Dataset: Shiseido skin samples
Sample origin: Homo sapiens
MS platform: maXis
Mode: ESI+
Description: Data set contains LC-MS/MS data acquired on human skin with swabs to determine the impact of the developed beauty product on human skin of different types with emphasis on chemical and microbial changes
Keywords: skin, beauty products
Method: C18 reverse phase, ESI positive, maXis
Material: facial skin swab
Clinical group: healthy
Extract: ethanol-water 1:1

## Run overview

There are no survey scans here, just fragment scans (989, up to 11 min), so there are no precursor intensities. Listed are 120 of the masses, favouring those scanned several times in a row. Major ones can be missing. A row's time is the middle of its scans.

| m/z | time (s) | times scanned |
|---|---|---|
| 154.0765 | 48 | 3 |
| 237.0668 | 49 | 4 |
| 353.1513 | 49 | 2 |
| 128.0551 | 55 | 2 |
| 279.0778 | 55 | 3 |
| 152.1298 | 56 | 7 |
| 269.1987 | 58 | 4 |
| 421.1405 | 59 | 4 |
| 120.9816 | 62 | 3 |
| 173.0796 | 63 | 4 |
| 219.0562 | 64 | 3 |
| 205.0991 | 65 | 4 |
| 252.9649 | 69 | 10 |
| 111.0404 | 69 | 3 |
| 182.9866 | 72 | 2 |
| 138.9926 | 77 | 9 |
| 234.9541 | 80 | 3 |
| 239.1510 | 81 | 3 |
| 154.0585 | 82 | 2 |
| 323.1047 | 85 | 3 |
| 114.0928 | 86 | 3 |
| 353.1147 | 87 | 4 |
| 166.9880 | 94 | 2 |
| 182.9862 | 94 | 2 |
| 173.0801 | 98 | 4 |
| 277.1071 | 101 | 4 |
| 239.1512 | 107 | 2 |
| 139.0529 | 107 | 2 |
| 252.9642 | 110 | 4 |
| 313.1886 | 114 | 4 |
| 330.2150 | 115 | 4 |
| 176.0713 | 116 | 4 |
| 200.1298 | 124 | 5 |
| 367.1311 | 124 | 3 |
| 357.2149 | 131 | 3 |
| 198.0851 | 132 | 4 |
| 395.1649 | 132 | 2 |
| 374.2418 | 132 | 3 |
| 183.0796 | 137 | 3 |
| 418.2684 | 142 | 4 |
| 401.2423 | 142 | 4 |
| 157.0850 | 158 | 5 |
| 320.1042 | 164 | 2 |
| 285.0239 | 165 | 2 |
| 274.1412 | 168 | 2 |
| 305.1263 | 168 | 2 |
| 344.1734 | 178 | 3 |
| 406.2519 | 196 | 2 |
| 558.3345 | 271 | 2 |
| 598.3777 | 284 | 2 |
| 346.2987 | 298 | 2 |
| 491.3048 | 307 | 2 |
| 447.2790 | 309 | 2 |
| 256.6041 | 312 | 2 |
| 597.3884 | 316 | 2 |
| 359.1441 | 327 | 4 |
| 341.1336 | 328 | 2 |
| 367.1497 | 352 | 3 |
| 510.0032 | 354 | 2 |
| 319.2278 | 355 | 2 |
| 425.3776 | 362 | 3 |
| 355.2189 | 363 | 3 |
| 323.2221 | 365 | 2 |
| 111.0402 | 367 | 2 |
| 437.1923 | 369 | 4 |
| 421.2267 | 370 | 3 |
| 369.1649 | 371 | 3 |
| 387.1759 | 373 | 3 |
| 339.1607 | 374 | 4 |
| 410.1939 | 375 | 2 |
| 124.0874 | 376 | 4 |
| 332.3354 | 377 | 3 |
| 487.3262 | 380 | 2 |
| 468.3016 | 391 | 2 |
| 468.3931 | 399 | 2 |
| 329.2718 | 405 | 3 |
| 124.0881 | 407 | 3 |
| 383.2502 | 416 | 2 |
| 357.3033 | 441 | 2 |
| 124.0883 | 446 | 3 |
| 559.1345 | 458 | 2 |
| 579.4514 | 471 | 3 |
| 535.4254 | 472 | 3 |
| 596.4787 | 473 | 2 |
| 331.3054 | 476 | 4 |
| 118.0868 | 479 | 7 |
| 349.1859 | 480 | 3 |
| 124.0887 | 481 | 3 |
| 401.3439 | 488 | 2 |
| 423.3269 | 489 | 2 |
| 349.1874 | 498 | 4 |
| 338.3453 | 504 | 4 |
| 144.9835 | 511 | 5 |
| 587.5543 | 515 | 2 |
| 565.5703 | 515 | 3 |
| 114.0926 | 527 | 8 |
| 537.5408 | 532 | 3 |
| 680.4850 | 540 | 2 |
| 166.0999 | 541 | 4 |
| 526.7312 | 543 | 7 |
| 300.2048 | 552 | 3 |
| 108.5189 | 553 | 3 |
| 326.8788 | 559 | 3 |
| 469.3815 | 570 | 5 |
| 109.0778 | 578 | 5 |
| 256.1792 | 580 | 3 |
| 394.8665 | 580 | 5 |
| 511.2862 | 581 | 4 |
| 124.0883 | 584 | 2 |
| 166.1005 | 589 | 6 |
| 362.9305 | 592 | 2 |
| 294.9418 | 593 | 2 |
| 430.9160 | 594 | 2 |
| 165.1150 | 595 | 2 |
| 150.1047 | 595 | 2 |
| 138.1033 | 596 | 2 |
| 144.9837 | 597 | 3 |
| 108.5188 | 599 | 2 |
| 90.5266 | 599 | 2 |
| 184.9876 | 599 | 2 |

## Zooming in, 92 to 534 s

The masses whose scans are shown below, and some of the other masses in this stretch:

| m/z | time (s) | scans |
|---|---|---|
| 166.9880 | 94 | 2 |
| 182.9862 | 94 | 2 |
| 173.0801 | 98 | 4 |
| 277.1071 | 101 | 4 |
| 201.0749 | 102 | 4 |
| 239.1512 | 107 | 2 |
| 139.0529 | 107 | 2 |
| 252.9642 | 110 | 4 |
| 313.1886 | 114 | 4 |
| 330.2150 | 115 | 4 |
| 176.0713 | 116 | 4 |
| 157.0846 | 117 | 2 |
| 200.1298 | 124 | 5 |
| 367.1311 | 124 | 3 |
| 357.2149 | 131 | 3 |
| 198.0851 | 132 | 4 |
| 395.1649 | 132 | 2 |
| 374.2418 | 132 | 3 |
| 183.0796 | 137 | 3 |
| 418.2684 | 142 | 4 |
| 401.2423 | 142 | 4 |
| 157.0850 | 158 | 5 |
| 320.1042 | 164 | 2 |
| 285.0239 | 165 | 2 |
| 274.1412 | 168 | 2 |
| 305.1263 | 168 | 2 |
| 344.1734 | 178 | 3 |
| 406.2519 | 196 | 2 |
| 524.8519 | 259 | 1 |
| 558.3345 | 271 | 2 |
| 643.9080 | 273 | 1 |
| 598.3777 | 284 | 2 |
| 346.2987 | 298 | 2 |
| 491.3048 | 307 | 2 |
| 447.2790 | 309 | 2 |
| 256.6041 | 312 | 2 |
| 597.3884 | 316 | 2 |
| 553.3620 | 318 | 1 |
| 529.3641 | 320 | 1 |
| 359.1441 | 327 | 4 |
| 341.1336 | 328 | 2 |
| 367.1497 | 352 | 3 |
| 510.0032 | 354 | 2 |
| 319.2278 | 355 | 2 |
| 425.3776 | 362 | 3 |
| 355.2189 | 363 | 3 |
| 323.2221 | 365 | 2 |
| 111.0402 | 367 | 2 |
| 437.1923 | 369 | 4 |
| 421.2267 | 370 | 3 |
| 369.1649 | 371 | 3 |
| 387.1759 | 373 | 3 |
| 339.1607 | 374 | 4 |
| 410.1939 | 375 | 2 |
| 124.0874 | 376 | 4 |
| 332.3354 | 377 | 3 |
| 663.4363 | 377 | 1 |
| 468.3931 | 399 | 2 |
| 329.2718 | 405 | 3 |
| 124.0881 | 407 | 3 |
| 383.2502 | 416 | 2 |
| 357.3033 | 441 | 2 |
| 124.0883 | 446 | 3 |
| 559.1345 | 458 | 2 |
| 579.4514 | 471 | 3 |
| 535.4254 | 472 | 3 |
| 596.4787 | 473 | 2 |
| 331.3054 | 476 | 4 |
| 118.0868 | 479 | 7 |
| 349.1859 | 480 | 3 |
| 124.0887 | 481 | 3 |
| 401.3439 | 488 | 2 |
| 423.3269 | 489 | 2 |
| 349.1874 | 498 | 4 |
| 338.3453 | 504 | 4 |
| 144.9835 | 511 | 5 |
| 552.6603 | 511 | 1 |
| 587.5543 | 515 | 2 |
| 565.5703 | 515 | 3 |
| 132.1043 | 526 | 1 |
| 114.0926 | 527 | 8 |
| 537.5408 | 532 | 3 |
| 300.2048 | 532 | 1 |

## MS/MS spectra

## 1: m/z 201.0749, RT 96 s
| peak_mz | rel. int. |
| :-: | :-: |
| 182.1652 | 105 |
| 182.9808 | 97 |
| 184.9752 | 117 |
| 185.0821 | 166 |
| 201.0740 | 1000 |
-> Likely inorganic or metal-containing ion. This scan alone may not settle the call. Confidence 0.78.

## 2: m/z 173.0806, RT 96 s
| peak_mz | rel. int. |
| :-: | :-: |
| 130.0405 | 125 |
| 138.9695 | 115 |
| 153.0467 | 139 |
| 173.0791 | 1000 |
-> Ion formula probably C6H14NaO4+. Another ion of the same compound would help confirm this.

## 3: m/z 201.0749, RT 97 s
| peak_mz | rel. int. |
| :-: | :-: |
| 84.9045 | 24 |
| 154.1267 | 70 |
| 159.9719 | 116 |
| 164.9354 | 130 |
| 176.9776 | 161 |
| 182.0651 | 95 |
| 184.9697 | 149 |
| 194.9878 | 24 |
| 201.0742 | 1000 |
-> Likely inorganic or metal-containing ion. This scan alone may not settle the call. Confidence 0.78.

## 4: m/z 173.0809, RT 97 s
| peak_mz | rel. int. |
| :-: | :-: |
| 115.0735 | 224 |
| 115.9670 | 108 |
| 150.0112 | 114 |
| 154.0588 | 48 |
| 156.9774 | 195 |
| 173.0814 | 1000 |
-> Ion formula probably C8H13O4+.

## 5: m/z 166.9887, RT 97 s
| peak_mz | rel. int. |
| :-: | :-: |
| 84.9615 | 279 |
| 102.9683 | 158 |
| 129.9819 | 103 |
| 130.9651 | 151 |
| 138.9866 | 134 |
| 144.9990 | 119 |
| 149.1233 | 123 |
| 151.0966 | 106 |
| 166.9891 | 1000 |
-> Likely inorganic or metal-containing ion. Confidence 0.80.

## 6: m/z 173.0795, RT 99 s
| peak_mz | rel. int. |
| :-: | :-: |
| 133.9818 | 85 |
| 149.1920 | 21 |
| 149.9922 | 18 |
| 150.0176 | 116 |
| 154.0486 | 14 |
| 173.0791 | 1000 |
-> Ion formula probably C6H14NaO4+. Another ion of the same compound would help confirm this.

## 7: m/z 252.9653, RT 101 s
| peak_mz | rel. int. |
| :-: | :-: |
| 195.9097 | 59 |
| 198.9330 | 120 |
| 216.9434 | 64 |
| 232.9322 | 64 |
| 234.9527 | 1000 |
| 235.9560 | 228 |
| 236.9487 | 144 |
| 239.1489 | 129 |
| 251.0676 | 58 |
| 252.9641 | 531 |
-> Likely inorganic or metal-containing ion. Confidence 0.80.

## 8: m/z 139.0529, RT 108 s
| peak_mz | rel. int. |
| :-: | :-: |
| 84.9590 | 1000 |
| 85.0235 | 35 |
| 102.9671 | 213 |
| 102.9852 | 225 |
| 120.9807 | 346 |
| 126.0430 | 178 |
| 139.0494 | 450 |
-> Likely inorganic or metal-containing ion. Confidence 0.80.

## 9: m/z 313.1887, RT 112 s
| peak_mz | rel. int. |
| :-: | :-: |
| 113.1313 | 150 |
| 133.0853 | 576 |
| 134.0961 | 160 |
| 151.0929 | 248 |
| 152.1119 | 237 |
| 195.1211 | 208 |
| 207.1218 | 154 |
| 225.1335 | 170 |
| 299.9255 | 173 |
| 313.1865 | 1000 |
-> Ion formula C13H29O8+; adduct and structure open. This scan alone may not settle the call.

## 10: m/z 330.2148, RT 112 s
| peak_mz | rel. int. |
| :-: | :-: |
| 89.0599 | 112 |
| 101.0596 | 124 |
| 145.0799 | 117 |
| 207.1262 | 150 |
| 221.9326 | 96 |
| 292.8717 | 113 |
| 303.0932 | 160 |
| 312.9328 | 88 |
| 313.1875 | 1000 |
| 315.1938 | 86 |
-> Losses from the precursor: NH3 to 313.1875. By mass alone: 89.0599 C4H9O2+.

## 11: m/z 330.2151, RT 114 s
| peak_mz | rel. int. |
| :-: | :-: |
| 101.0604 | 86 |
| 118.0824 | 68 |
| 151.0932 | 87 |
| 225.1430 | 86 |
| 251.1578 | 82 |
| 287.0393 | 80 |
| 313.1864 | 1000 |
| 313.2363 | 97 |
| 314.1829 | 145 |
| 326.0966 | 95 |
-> Losses from the precursor: NH3 to 313.1864.

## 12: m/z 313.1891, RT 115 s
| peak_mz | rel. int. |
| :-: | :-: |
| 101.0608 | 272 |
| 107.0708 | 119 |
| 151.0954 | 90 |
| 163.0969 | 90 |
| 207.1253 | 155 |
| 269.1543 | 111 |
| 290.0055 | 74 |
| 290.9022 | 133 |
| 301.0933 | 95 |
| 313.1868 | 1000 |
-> C13H29O8+; most likely C13H28O8 as [M+H]+. No structure assigned. Confidence 0.88. Likely class: Glycerolipids. This scan alone may not settle the call.
Fragment ions: 313.1868 C13H29O8+ (precursor) | 207.1253 C9H19O5+ | 163.0969 C7H15O4+ | 151.0954 C6H15O4+ | 107.0708 C4H11O3+ | 101.0608 C5H9O2+
Candidates for C13H28O8 [M+H]+, with the chance of each: OCCOCCOCCOCC(O)COCCOCCO (in silico), p=0.08 | pentaerythritol ethoxylate (3/4 EO/OH), OCCOCC(COCCO)(COCCO)COCCO, p=0.05 | none of these, p=0.87

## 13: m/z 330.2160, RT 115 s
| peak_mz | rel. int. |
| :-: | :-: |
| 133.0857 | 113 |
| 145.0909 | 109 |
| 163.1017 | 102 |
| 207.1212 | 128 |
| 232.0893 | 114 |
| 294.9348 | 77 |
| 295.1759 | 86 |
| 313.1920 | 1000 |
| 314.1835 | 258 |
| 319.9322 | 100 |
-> Comes out with scan 12, and together they fit one molecule, C13H28O8, as [M+H]+ there and [M+NH4]+ here. Going by this scan only: Formula candidates: C19H28N3O2+, score 0.61; C17H29N3NaO2+, score 0.12. Top candidate: [M+H]+ of C19H27N3O2. If C19H28N3O2+: assigned ions: 314.1835 C18H24N3O2+, 313.1920 C19H25N2O2+. Losses from the precursor: NH3 to 313.1920.

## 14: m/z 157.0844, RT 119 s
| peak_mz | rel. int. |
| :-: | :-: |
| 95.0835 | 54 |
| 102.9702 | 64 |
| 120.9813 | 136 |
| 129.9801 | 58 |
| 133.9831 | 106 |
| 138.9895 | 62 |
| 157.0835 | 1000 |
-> Ion formula probably C6H14NaO3+. This scan alone may not settle the call.

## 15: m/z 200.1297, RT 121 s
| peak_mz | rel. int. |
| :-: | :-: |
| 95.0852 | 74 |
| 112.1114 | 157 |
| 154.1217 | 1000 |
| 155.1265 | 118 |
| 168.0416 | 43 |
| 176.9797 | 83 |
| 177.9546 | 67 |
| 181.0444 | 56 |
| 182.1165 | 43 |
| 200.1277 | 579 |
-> C10H18NO3+; most likely C10H17NO3 as [M+H]+. No structure assigned. This scan alone may not settle the call. Confidence 0.79.
Fragment ions: 200.1277 C10H18NO3+ (precursor) | 182.1165 C10H16NO2+ loss of H2O | 154.1217 C9H16NO+ loss of CH2O2 | 112.1114 C7H14N+ loss of C3H4O3 | 95.0852 C7H11+
Candidates for C10H17NO3 [M+H]+, with the chance of each: 1-acetamido-4-methylcyclohexane-1-carboxylic acid, CC(=O)NC1(C(=O)O)CCC(C)CC1, p=0.13 | none of these, p=0.87

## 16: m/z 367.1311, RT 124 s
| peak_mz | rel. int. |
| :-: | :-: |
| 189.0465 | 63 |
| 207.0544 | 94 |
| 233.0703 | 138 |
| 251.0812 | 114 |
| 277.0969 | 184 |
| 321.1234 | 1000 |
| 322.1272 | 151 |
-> Formula candidates: C17H23N2O5S+, score 0.34. Losses from the precursor: CH2O2 to 321.1234.

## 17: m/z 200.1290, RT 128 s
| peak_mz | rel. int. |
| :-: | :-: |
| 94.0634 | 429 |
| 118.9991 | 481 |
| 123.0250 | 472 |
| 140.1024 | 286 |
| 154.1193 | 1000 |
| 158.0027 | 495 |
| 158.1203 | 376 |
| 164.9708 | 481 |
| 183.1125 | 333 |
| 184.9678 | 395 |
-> Ion formula C10H18NO3+; adduct and structure open. This scan alone may not settle the call. Some main peaks are unassigned, so the spectrum may be mixed.

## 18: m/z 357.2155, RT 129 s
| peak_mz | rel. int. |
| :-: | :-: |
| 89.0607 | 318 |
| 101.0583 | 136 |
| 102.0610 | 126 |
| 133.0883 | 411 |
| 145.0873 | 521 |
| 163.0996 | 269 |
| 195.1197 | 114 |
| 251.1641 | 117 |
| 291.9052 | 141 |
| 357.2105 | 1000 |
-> Ion formula probably C15H33O9+. This scan alone may not settle the call.

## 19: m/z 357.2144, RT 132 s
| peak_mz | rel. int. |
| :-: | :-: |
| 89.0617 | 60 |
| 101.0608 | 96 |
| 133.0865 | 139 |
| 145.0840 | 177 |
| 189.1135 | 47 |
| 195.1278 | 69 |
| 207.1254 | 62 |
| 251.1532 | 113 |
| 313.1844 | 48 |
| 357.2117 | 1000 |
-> Ion formula probably C15H33O9+. This scan alone may not settle the call.

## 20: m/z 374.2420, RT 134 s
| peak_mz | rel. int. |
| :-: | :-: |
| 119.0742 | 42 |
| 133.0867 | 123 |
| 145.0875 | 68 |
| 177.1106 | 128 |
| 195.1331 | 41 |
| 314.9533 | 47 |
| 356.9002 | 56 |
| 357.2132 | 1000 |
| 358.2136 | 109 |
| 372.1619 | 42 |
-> Ion formula probably C15H36NO9+. Another ion of the same compound would help confirm this. Confidence 0.60.
Fragment ions: 357.2132 C15H33O9+ loss of NH3 | 177.1106 C8H17O4+ | 145.0875 C7H13O3+ | 133.0867 C6H13O3+

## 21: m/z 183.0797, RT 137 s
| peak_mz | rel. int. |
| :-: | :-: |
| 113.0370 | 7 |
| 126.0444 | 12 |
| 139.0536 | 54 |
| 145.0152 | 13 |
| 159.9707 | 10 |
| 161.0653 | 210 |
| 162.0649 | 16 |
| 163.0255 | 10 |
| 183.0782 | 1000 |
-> Likely inorganic or metal-containing ion. This scan alone may not settle the call. Confidence 0.61.

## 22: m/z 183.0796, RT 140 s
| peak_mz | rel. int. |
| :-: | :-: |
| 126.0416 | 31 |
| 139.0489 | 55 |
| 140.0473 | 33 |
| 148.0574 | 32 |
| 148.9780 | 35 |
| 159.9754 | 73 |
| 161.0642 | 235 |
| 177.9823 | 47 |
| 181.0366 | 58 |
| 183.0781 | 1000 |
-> Likely inorganic or metal-containing ion. This scan alone may not settle the call. Confidence 0.72.

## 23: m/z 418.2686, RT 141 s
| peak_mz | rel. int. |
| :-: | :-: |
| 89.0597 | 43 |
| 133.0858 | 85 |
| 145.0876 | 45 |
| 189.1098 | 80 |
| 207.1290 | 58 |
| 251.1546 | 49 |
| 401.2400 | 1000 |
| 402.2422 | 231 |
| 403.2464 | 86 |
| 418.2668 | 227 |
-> C17H40NO10+; most likely C17H36O10 as [M+NH4]+. No structure assigned. Confidence 0.83.
Fragment ions: 418.2668 C17H40NO10+ (precursor) | 401.2400 C17H37O10+ loss of NH3 | 145.0876 C7H13O3+ | 133.0858 C6H13O3+ | 89.0597 C4H9O2+
Candidates for C17H36O10 [M+NH4]+, with the chance of each: OCCOCCOCCOCCOCC(O)COCCOCCOCCO (in silico), p=0.06 | OCCOCCOCCOCCOCCOCC(O)COCCOCCO (in silico), p=0.05 | none of these, p=0.89

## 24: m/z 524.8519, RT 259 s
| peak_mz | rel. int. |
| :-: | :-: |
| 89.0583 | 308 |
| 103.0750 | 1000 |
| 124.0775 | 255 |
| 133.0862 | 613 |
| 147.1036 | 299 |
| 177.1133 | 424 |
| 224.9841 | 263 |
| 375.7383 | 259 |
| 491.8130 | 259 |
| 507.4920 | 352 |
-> By mass alone: 124.0775 C7H10NO+, 89.0583 C4H9O2+.

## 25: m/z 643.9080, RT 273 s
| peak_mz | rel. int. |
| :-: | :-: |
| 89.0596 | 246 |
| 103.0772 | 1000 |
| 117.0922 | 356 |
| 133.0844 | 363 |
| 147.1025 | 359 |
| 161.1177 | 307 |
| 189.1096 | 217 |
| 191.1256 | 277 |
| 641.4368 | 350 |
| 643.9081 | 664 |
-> By mass alone: 103.0772 C5H11O2+, 89.0596 C4H9O2+.

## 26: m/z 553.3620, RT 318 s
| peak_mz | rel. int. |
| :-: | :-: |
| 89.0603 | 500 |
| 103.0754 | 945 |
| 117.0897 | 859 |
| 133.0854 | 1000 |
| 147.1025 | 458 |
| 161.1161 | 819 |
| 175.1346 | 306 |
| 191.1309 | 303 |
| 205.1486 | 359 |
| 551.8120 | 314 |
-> By mass alone: 89.0603 C4H9O2+.

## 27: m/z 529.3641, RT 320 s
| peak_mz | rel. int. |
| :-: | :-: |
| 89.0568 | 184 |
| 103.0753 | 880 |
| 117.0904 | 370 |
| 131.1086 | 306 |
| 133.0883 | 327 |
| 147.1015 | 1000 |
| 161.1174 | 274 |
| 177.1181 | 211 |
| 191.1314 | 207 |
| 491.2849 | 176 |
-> By mass alone: 131.1086 C7H15O2+.

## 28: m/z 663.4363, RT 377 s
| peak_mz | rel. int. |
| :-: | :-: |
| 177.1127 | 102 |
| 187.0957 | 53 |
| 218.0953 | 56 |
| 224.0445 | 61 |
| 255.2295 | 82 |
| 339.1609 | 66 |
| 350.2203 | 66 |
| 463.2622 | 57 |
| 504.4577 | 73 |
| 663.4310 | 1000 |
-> [M+Na]+ of C32H64O12; a weak lead is CCCCCCCCCCCC(=O)OCCOCCOCCOCCOCCOCCOCCOCCOCCOCCO or something close to it. Another ion of the same compound would help confirm this. Confidence 0.60.
Fragment ions: 663.4310 C32H64NaO12+ (precursor) | 255.2295 C16H31O2+ | 177.1127 C8H17O4+

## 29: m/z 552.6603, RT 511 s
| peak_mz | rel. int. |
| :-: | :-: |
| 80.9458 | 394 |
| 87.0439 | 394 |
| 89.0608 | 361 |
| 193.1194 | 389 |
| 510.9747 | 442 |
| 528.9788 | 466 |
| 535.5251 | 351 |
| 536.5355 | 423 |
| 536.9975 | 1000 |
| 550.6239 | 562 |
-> By mass alone: 89.0608 C4H9O2+, 87.0439 C4H7O2+.

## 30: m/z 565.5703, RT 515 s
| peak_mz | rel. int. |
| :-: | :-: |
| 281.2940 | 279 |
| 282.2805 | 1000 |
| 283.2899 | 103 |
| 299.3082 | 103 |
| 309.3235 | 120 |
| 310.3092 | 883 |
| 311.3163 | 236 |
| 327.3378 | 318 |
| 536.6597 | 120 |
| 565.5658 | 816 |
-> Likely N-[2-(hexadecanoylamino)ethyl]octadecanamide, CCCCCCCCCCCCCCCCCC(=O)NCCNC(=O)CCCCCCCCCCCCCCC or a close isomer (C36H72N2O2, [M+H]+). Confidence 0.70.
Fragment ions: 565.5658 C36H73N2O2+ (precursor) | 327.3378 C20H43N2O+ | 310.3092 C20H40NO+ | 309.3235 C20H41N2+ | 299.3082 C18H39N2O+ | 282.2805 C18H36NO+ | 281.2940 C18H37N2+

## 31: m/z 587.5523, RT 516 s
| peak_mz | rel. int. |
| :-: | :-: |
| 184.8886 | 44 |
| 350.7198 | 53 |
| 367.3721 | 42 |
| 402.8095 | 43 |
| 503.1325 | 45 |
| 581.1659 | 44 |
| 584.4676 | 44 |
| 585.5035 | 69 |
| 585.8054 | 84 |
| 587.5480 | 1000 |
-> Elutes with scan 30, and together they fit one molecule, C36H72N2O2, as [M+H]+ there and [M+Na]+ here. That would make the ion C36H72N2NaO2+.

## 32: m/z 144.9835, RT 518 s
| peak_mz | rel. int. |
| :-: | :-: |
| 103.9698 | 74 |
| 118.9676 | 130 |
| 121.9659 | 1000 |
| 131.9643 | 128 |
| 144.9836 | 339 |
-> Ion formula probably C5H2N2NaS+. This scan alone may not settle the call. Some main peaks are unassigned, so the spectrum may be mixed.

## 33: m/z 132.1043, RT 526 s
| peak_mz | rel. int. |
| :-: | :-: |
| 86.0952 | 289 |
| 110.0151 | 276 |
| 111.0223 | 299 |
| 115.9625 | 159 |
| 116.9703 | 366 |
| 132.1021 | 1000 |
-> C6H14NO2+; most likely C6H13NO2 as [M+H]+. No structure assigned.

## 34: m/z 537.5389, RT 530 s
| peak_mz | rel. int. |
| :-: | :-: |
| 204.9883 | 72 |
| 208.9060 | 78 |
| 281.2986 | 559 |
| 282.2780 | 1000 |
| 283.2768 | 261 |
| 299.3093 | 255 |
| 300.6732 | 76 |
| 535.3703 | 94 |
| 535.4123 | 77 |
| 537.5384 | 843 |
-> [M+H]+ of C34H68N2O2; a weak lead is N-[2-(hexadecanoylamino)ethyl]hexadecanamide, CCCCCCCCCCCCCCCC(=O)NCCNC(=O)CCCCCCCCCCCCCCC or something close to it. This scan alone may not settle the call. Confidence 0.70.
Fragment ions: 537.5384 C34H69N2O2+ (precursor) | 299.3093 C18H39N2O+ | 283.2768 C17H35N2O+ | 282.2780 C18H36NO+ | 281.2986 C18H37N2+

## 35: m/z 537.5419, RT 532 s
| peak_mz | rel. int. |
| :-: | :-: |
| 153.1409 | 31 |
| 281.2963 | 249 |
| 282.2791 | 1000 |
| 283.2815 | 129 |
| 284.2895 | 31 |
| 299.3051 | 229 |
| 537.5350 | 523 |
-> [M+H]+ of C34H68N2O2; a weak lead is N-[2-(hexadecanoylamino)ethyl]hexadecanamide, CCCCCCCCCCCCCCCC(=O)NCCNC(=O)CCCCCCCCCCCCCCC or something close to it. Confidence 0.67.
Fragment ions: 537.5350 C34H69N2O2+ (precursor) | 299.3051 C18H39N2O+ | 282.2791 C18H36NO+ | 281.2963 C18H37N2+

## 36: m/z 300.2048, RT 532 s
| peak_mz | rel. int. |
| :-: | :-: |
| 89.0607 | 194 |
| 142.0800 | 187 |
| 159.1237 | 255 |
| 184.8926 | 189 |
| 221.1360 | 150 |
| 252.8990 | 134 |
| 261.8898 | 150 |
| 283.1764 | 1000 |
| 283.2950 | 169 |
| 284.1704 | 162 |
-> Ion formula probably C12H30NO7+. This scan alone may not settle the call. Confidence 0.56.
Fragment ions: 284.1704 C11H26NO7+ loss of CH4 | 283.1764 C12H27O7+ loss of NH3 | 221.1360 C10H21O5+ | 89.0607 C4H9O2+

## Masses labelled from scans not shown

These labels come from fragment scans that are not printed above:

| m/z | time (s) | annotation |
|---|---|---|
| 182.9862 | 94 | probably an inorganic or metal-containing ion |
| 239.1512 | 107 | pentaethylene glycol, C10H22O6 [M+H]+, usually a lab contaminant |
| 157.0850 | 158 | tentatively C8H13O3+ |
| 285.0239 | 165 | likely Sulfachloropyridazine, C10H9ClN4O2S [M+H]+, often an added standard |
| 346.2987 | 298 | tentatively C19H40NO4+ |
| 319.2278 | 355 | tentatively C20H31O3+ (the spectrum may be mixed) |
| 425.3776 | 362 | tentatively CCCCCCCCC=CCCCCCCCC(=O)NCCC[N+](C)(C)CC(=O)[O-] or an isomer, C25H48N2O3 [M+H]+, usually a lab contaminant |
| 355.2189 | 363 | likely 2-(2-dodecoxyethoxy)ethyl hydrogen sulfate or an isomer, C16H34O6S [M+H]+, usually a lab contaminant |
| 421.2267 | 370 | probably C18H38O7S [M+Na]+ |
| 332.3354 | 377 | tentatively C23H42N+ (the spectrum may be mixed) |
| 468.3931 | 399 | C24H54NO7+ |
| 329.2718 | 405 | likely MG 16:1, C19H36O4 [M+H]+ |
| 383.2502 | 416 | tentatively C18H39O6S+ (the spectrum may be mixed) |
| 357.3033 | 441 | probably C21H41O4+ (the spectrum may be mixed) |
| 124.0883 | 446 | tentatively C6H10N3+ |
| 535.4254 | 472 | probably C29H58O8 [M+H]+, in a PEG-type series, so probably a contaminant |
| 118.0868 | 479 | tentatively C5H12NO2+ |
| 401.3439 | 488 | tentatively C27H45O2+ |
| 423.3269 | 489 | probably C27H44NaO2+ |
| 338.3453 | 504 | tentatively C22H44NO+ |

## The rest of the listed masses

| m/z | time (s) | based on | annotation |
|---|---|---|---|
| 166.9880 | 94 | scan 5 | probably an inorganic or metal-containing ion |
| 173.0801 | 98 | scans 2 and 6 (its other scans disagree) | tentatively C6H14NaO4+ |
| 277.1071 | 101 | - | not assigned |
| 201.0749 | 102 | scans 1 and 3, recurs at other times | probably an inorganic or metal-containing ion (perhaps background, or a peak's tail) |
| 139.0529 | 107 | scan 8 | probably an inorganic or metal-containing ion |
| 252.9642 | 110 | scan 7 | probably an inorganic or metal-containing ion |
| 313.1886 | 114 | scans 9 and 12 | probably C13H28O8 [M+H]+ |
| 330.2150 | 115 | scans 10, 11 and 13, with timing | probably [M+NH4]+ of the molecule that gives 313.1886 (C13H28O8) |
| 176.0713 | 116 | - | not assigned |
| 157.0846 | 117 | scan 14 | tentatively C6H14NaO3+ |
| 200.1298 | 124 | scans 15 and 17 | probably C10H17NO3 [M+H]+ |
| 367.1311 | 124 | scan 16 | not assigned |
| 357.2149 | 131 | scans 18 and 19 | tentatively C15H33O9+ |
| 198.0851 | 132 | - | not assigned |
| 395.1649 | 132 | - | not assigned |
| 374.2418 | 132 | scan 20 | tentatively C15H36NO9+ |
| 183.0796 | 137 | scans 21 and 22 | probably an inorganic or metal-containing ion |
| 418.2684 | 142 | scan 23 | probably C17H36O10 [M+NH4]+ |
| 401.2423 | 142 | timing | probably [M+H]+ of the molecule that gives 418.2684 (C17H36O10) |
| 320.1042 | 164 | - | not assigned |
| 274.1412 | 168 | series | probably an ethoxylated polymer, in a series with steps of C2H4O |
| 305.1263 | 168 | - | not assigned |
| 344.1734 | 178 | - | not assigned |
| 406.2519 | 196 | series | probably an ethoxylated polymer, in a series with steps of C2H4O |
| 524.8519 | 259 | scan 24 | not assigned |
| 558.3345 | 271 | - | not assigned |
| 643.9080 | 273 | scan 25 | not assigned |
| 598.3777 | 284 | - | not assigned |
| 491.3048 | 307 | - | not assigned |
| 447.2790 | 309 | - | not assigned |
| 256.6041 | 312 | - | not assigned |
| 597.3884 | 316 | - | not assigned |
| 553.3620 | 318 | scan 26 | not assigned |
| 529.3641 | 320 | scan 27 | not assigned |
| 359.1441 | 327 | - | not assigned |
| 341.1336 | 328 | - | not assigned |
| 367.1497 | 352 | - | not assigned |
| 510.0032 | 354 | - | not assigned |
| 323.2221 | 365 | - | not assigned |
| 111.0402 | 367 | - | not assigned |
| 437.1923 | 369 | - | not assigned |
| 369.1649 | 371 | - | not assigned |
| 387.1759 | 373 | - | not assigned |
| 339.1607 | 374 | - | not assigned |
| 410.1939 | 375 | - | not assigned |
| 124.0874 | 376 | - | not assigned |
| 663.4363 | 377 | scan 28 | tentatively CCCCCCCCCCCC(=O)OCCOCCOCCOCCOCCOCCOCCOCCOCCOCCO or an isomer, C32H64O12 [M+Na]+, usually a lab contaminant |
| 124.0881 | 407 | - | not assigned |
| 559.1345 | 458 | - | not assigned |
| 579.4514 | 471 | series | probably an ethoxylated polymer, in a series with steps of C2H4O |
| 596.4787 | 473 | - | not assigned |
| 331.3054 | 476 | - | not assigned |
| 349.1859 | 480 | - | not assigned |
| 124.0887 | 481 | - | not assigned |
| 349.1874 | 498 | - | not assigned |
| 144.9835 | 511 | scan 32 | tentatively C5H2N2NaS+ (the spectrum may be mixed) |
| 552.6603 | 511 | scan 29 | not assigned |
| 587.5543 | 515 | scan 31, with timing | probably [M+Na]+ of the molecule that gives 565.5703 (likely N-[2-(hexadecanoylamino)ethyl]octadecanamide or an isomer), usually a lab contaminant |
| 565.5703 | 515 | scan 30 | likely N-[2-(hexadecanoylamino)ethyl]octadecanamide or an isomer, C36H72N2O2 [M+H]+, usually a lab contaminant |
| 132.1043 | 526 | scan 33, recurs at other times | probably C6H13NO2 [M+H]+ (perhaps background, or a peak's tail) |
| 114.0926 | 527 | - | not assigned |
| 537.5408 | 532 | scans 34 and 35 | tentatively N-[2-(hexadecanoylamino)ethyl]hexadecanamide or an isomer, C34H68N2O2 [M+H]+, usually a lab contaminant |
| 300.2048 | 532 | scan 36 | tentatively C12H30NO7+ |

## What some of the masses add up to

- At 114 s, 2 masses probably come from one molecule, C13H28O8: 313.1886 [M+H]+ and 330.2150 [M+NH4]+.
- At 142 s, 2 masses probably come from one molecule, C17H36O10: 418.2684 [M+NH4]+ and 401.2423 [M+H]+.
- At 515 s, 2 masses probably come from one molecule, likely N-[2-(hexadecanoylamino)ethyl]octadecanamide or an isomer (C36H72N2O2), usually a lab contaminant: 565.5703 [M+H]+ and 587.5543 [M+Na]+.